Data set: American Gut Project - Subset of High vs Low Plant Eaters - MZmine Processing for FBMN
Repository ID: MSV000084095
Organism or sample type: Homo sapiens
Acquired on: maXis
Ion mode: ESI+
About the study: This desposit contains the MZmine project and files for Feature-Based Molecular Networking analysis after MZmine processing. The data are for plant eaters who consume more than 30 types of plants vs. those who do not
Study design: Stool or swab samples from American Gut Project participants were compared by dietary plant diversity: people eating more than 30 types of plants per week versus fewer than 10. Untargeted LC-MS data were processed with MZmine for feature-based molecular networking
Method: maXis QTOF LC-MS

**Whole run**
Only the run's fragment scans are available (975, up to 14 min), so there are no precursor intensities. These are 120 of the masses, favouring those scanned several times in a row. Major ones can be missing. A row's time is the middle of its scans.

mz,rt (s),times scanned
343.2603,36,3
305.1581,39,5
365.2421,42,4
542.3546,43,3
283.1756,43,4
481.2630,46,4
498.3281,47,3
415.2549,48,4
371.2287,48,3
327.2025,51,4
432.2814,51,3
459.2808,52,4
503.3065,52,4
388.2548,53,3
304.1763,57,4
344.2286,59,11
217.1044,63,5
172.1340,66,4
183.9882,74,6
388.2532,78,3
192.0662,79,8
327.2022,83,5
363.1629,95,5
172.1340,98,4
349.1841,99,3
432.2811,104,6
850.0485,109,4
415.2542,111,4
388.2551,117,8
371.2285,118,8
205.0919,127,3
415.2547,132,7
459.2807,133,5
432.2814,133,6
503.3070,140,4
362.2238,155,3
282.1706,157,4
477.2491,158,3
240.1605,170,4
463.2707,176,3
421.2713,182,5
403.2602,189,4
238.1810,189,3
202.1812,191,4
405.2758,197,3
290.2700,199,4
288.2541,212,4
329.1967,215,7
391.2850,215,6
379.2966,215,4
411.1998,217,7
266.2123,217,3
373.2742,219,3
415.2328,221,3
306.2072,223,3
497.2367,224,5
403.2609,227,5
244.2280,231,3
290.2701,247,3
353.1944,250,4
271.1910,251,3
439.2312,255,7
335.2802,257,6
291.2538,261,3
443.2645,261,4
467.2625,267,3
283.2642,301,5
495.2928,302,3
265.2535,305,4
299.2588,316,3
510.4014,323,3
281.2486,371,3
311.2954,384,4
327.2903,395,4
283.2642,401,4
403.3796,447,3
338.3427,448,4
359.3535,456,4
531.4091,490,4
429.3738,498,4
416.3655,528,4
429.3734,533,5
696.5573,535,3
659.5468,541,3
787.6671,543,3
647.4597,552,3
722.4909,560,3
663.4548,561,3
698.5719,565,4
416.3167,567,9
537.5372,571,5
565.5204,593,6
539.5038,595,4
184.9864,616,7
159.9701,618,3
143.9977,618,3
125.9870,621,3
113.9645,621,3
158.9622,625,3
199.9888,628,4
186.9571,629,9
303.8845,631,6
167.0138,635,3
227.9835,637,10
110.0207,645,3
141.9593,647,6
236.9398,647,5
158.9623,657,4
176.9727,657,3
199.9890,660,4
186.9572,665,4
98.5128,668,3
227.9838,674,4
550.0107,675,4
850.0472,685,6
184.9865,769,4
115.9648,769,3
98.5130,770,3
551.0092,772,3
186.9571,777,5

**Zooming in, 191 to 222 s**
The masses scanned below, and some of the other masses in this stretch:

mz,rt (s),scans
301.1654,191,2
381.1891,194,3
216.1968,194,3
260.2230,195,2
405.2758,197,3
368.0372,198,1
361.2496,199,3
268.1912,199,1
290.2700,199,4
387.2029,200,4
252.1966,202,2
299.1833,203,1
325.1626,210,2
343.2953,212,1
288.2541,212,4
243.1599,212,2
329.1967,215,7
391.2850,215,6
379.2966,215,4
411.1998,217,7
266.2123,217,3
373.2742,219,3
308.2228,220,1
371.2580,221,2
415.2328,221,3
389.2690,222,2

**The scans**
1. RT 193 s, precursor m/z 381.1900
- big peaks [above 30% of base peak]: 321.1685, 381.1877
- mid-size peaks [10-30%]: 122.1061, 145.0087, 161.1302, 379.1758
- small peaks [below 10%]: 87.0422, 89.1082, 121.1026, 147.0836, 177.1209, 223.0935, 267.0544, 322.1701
Ion formula probably C18H30NaO7+. A better scan would help confirm this.

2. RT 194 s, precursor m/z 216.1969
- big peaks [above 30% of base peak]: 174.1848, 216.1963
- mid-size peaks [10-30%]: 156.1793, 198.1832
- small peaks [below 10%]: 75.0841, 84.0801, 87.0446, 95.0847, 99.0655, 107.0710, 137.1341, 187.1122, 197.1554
Likely formula C12H25NO2 ([M+H]+, ion C12H26NO2+). A better scan would help confirm this.
Assigned peaks: 216.1963 C12H26NO2+ precursor; 174.1848 C10H24NO+; 95.0847 C7H11+; 87.0446 C4H7O2+; 84.0801 C5H10N+
Chance of each structure for C12H25NO2 [M+H]+: 12% CC(=O)NCCCCCCCCCCO (in silico); 3% CCCCCCCCN(CCO)C(C)=O (in silico); 85% none of these

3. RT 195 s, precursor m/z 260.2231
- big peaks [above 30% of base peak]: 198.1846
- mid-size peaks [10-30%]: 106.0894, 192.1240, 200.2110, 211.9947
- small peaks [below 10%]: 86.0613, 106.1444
Likely formula C14H29NO3 ([M+H]+, ion C14H30NO3+). A better scan would help confirm this.
Assigned peaks: 198.1846 C12H24NO+
Chance of each structure for C14H29NO3 [M+H]+: 34% N-[2-(2-hydroxyethoxy)ethyl]decanamide, CCCCCCCCCC(=O)NCCOCCO; 66% none of these

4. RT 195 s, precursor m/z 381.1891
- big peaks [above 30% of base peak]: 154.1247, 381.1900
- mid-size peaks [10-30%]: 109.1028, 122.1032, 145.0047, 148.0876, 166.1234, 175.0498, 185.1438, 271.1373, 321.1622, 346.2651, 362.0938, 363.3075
Composition C18H30NaO7+; not identified further. A better scan would help confirm this. Some main peaks are unassigned, so the spectrum may be mixed.

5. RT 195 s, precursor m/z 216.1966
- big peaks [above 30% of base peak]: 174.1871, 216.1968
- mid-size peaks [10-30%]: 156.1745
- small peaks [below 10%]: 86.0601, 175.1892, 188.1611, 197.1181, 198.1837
Ion formula probably C12H26NO2+. A better scan would help confirm this.

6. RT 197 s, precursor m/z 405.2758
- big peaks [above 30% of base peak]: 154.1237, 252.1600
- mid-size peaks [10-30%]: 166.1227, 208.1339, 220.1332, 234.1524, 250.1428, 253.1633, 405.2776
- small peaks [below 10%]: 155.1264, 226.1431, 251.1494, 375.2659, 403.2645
Likely formula C23H36N2O4 ([M+H]+, ion C23H37N2O4+).
Assigned peaks: 405.2776 C23H37N2O4+ precursor; 252.1600 C14H22NO3+; 250.1428 C14H20NO3+; 226.1431 C12H20NO3+; 220.1332 C13H18NO2+; 208.1339 C12H18NO2+; 166.1227 C10H16NO+

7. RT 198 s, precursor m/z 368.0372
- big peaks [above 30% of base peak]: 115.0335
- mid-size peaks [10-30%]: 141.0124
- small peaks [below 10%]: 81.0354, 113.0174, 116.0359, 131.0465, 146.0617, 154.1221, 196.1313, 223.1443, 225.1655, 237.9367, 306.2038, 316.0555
Likely formula C14H13N3O5S2 ([M+H]+, ion C14H14N3O5S2+).

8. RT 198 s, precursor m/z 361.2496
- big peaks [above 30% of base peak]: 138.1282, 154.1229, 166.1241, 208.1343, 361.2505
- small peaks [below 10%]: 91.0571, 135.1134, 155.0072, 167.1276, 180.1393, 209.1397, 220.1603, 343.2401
Small ions: 154.1229 C9H16NO+, 138.1282 C9H16N+. Formula: undetermined. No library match.

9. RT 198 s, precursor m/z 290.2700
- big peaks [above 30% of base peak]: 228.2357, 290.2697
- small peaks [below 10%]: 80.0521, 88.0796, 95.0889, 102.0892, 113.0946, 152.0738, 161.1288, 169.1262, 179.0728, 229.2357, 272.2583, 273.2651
Ion formula probably C16H36NO3+. A better scan would help confirm this.

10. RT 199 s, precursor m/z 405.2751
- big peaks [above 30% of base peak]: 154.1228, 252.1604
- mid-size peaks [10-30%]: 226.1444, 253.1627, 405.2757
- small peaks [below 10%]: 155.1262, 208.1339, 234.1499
Likely formula C23H36N2O4 ([M+H]+, ion C23H37N2O4+).
Assigned peaks: 405.2757 C23H37N2O4+ precursor; 252.1604 C14H22NO3+; 226.1444 C12H20NO3+; 208.1339 C12H18NO2+; 154.1228 C9H16NO+

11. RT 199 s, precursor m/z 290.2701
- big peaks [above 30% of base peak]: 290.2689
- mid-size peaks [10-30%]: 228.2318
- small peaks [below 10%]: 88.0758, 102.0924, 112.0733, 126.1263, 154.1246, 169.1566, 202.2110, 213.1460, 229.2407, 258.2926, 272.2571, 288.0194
Likely formula C16H35NO3 ([M+H]+, ion C16H36NO3+). A better scan would help confirm this.
Assigned peaks: 290.2689 C16H36NO3+ precursor; 272.2571 C16H34NO2+; 228.2318 C14H30NO+; 88.0758 C4H10NO+

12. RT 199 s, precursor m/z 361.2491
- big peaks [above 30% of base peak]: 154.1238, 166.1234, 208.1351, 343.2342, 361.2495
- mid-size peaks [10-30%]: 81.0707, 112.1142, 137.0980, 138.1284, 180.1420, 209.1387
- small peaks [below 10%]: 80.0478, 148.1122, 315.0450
Small ions: 148.1122 C10H14N+, 138.1284 C9H16N+, 81.0707 C6H9+. Formula: undetermined. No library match.

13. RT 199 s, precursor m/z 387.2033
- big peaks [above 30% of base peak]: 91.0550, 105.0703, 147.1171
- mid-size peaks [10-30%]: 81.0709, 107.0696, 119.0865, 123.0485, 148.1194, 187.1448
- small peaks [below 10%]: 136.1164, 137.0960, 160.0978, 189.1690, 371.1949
Ion formula probably C19H31O8+. A better scan would help confirm this.
Assigned peaks: 147.1171 C11H15+; 137.0960 C9H13O+; 107.0696 C4H11O3+; 105.0703 C8H9+
Chance of each structure for C19H30O8 [M+H]+: 24% Citroside A, CC(=O)C=C=C1C(C)(C)CC(O)CC1(C)OC1OC(CO)C(O)C(O)C1O; 76% none of these

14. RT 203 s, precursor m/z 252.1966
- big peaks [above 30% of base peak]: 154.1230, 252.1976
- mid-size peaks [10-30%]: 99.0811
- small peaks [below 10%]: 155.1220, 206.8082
Composition C15H26NO2+; not identified further.
Assigned peaks: 252.1976 C15H26NO2+ precursor; 154.1230 C9H16NO+; 99.0811 C6H11O+

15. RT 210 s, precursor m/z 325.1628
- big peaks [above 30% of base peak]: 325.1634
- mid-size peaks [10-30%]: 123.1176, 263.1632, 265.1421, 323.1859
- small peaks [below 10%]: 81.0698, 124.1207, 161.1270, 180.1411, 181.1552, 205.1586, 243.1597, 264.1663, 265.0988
Ion formula probably C15H26NaO6+. A better scan would help confirm this.

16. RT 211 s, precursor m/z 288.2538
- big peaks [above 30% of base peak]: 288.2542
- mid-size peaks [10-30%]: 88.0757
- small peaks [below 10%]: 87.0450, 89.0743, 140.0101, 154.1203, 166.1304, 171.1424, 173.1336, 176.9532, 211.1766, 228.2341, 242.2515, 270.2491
Likely formula C16H33NO3 ([M+H]+, ion C16H34NO3+).

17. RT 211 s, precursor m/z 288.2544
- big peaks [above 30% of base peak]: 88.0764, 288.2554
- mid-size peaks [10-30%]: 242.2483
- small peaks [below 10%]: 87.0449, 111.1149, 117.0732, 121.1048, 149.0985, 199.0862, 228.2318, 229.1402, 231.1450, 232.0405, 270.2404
Mass differences fit CH2O2 to 242.2483, C2H4O2 to 228.2318. Formula candidates: C16H34NO3+ 0.68. If right, neutral C16H33NO3, [M+H]+. Assuming C16H34NO3+: assigned ions: 242.2483 C15H32NO+, 228.2318 C14H30NO+, 88.0764 C4H10NO+. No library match.

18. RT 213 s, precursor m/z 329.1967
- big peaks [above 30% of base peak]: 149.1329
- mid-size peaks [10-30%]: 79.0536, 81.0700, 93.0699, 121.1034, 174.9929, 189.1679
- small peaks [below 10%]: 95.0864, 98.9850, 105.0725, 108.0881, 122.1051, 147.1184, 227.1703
Likely formula C17H28O6 ([M+H]+, ion C17H29O6+). Class: Carboxylic acids and derivatives. A better scan would help confirm this.
Assigned peaks: 149.1329 C11H17+; 93.0699 C7H9+; 81.0700 C6H9+; 79.0536 C6H7+

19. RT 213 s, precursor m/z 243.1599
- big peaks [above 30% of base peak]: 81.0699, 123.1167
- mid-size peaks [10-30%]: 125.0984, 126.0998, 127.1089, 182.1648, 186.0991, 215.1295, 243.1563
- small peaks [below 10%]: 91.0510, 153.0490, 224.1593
Likely formula C13H22O4 ([M+H]+, ion C13H23O4+). A better scan would help confirm this.
Assigned peaks: 243.1563 C13H23O4+ precursor; 123.1167 C9H15+; 81.0699 C6H9+

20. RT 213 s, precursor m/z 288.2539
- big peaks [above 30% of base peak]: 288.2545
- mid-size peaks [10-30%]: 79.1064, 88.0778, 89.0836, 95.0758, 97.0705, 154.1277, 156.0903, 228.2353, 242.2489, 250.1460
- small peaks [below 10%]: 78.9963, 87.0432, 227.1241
Composition C16H34NO3+; not identified further. A better scan would help confirm this.

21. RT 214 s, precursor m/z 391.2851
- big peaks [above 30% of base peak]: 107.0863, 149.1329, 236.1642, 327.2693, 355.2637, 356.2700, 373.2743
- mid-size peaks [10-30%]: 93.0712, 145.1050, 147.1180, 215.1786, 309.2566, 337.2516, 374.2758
Likely formula C24H38O4 ([M+H]+, ion C24H39O4+). Class: Steroids and steroid derivatives.
Assigned peaks: 373.2743 C24H37O3+; 355.2637 C24H35O2+; 337.2516 C24H33O+; 327.2693 C23H35O+; 309.2566 C23H33+; 215.1786 C16H23+; 149.1329 C11H17+
Chance of each structure for C24H38O4 [M+H]+: 20% 12-Ketolithocholic acid, CC(CCC(=O)O)C1CCC2C3CCC4CC(O)CCC4(C)C3CC(=O)C12C; 6% 3beta-Hydroxy-11-oxo-5beta-cholan-24-oic Acid, CC(CCC(=O)O)C1CCC2C3CCC4CC(O)CCC4(C)C3C(=O)CC12C; 6% 3a,7k-chenodeoxy-cholic-acid, CC(CCC(=O)O)C1CCC2C3C(=O)CC4CC(O)CCC4(C)C3CCC12C; 3% 7beta-Hydroxy-12-oxo-5beta-cholan-24-oic Acid, CC(CCC(=O)O)C1CCC2C3C(O)CC4CCCCC4(C)C3CC(=O)C12C; 65% none of these

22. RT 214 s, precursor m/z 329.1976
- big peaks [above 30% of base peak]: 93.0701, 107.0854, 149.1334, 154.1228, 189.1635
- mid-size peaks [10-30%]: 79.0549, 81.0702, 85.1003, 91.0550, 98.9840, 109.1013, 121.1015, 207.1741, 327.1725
Likely formula C17H28O6 ([M+H]+, ion C17H29O6+). Class: Carboxylic acids and derivatives. A better scan would help confirm this.
Assigned peaks: 207.1741 C14H23O+; 189.1635 C14H21+; 121.1015 C9H13+; 109.1013 C8H13+; 107.0854 C8H11+; 93.0701 C7H9+; 91.0550 C7H7+; 85.1003 C6H13+; 81.0702 C6H9+; 79.0549 C6H7+

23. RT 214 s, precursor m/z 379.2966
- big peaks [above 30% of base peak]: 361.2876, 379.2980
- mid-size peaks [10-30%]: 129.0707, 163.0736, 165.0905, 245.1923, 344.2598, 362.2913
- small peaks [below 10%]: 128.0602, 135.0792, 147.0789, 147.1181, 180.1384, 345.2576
Mass differences fit H2O + NH3 to 344.2598. Formula candidates: C20H44O4P+ 0.12. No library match.

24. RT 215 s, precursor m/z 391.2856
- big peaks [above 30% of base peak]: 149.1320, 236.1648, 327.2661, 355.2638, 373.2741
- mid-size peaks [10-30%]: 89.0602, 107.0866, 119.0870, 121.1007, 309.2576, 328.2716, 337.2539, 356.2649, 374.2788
Likely formula C24H38O4 ([M+H]+, ion C24H39O4+). Class: Steroids and steroid derivatives.
Assigned peaks: 373.2741 C24H37O3+; 355.2638 C24H35O2+; 327.2661 C23H35O+; 309.2576 C23H33+; 149.1320 C11H17+; 121.1007 C9H13+
Chance of each structure for C24H38O4 [M+H]+: 20% 12-Ketolithocholic acid, CC(CCC(=O)O)C1CCC2C3CCC4CC(O)CCC4(C)C3CC(=O)C12C; 6% 3beta-Hydroxy-11-oxo-5beta-cholan-24-oic Acid, CC(CCC(=O)O)C1CCC2C3CCC4CC(O)CCC4(C)C3C(=O)CC12C; 6% 3a,7k-chenodeoxy-cholic-acid, CC(CCC(=O)O)C1CCC2C3C(=O)CC4CC(O)CCC4(C)C3CCC12C; 3% 7beta-Hydroxy-12-oxo-5beta-cholan-24-oic Acid, CC(CCC(=O)O)C1CCC2C3C(O)CC4CCCCC4(C)C3CC(=O)C12C; 65% none of these

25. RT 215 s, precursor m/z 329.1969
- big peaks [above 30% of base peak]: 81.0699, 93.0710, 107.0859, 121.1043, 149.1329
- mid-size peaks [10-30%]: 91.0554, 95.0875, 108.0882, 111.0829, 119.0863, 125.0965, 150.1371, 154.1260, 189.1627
Likely formula C17H28O6 ([M+H]+, ion C17H29O6+). A better scan would help confirm this.
Assigned peaks: 189.1627 C14H21+; 149.1329 C11H17+; 125.0965 C8H13O+; 107.0859 C8H11+; 81.0699 C6H9+

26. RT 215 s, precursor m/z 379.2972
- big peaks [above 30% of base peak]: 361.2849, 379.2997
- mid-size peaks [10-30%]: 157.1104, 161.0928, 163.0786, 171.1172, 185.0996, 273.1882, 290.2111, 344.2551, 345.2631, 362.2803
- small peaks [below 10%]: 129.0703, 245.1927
Mass differences fit H2O to 361.2849. Small ions: 171.1172 C13H15+, 129.0703 C10H9+. Formula candidates: C22H39N2O3+ 0.26. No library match.

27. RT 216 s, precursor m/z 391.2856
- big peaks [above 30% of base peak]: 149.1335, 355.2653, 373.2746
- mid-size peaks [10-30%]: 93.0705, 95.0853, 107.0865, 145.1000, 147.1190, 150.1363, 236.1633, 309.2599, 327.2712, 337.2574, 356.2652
Composition C24H39O4+; not identified further. A better scan would help confirm this.

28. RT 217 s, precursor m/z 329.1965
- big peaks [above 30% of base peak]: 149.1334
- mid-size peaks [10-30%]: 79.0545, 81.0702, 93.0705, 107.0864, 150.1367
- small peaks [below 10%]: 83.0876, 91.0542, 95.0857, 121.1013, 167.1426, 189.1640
Likely formula C17H28O6 ([M+H]+, ion C17H29O6+).

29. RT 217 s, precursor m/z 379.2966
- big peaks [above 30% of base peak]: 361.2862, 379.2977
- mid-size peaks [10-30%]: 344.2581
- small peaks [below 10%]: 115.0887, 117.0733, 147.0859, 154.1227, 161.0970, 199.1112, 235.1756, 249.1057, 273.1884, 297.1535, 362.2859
Likely formula C22H38N2O3 ([M+H]+, ion C22H39N2O3+). A better scan would help confirm this.
Assigned peaks: 379.2977 C22H39N2O3+ precursor; 361.2862 C22H37N2O2+; 344.2581 C22H34NO2+; 199.1112 C14H15O+; 154.1227 C9H16NO+

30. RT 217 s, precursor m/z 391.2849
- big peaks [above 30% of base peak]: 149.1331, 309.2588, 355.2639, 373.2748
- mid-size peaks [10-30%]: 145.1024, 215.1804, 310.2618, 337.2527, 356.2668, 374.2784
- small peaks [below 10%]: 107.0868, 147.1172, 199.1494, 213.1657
C24H38O4, seen as [M+H]+. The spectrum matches 12-Ketolithocholic acid, CC(CCC(=O)O)C1CCC2C3CCC4CC(O)CCC4(C)C3CC(=O)C12C (MSI level 2). Compound class: Lipids and lipid-like molecules > Steroids and steroid derivatives.
Assigned peaks: 373.2748 C24H37O3+; 355.2639 C24H35O2+; 337.2527 C24H33O+; 309.2588 C23H33+; 147.1172 C11H15+

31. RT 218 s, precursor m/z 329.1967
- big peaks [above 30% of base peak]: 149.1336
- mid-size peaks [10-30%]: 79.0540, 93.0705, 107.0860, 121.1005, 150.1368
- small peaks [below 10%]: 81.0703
Composition C17H29O6+; not identified further. A better scan would help confirm this.

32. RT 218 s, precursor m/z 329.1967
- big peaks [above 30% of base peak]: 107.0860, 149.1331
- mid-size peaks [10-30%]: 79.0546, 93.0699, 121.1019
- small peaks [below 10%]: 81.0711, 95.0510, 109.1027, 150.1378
Likely formula C17H28O6 ([M+H]+, ion C17H29O6+). Class: Carboxylic acids and derivatives.
Assigned peaks: 149.1331 C11H17+; 121.1019 C9H13+; 107.0860 C8H11+; 93.0699 C7H9+; 79.0546 C6H7+

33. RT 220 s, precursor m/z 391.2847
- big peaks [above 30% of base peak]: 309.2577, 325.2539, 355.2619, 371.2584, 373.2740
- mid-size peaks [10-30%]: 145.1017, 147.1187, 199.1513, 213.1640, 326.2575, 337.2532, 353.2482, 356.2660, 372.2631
Composition C24H39O4+; not identified further.

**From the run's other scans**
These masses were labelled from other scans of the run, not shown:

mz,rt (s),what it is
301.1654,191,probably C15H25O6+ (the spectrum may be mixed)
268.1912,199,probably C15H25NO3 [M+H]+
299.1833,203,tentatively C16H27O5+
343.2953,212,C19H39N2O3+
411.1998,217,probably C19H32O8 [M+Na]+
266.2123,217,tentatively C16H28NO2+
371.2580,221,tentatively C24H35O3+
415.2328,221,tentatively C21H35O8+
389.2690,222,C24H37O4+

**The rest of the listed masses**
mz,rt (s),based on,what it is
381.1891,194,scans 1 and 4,tentatively C18H30NaO7+
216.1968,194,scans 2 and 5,probably C12H25NO2 [M+H]+
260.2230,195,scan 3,probably C14H29NO3 [M+H]+
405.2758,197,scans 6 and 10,probably C23H36N2O4 [M+H]+
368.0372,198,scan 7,probably C14H13N3O5S2 [M+H]+
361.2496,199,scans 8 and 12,unknown
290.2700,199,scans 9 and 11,probably C16H35NO3 [M+H]+
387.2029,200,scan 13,tentatively C19H31O8+
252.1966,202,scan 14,C15H26NO2+
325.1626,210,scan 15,tentatively C15H26NaO6+
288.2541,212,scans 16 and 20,probably C16H33NO3 [M+H]+
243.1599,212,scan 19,probably C13H22O4 [M+H]+
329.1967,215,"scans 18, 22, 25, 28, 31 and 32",probably C17H28O6 [M+H]+
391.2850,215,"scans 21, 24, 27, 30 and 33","putatively 12-Ketolithocholic acid, C24H38O4 [M+H]+"
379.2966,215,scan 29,probably C22H38N2O3 [M+H]+
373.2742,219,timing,probably [M+H-H2O]+ of the molecule that gives 391.2850 (putatively 12-Ketolithocholic acid)
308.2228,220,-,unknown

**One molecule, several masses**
- At 215 s, 2 masses probably come from one molecule, putatively 12-Ketolithocholic acid (C24H38O4): 391.2850 [M+H]+ and 373.2742 [M+H-H2O]+.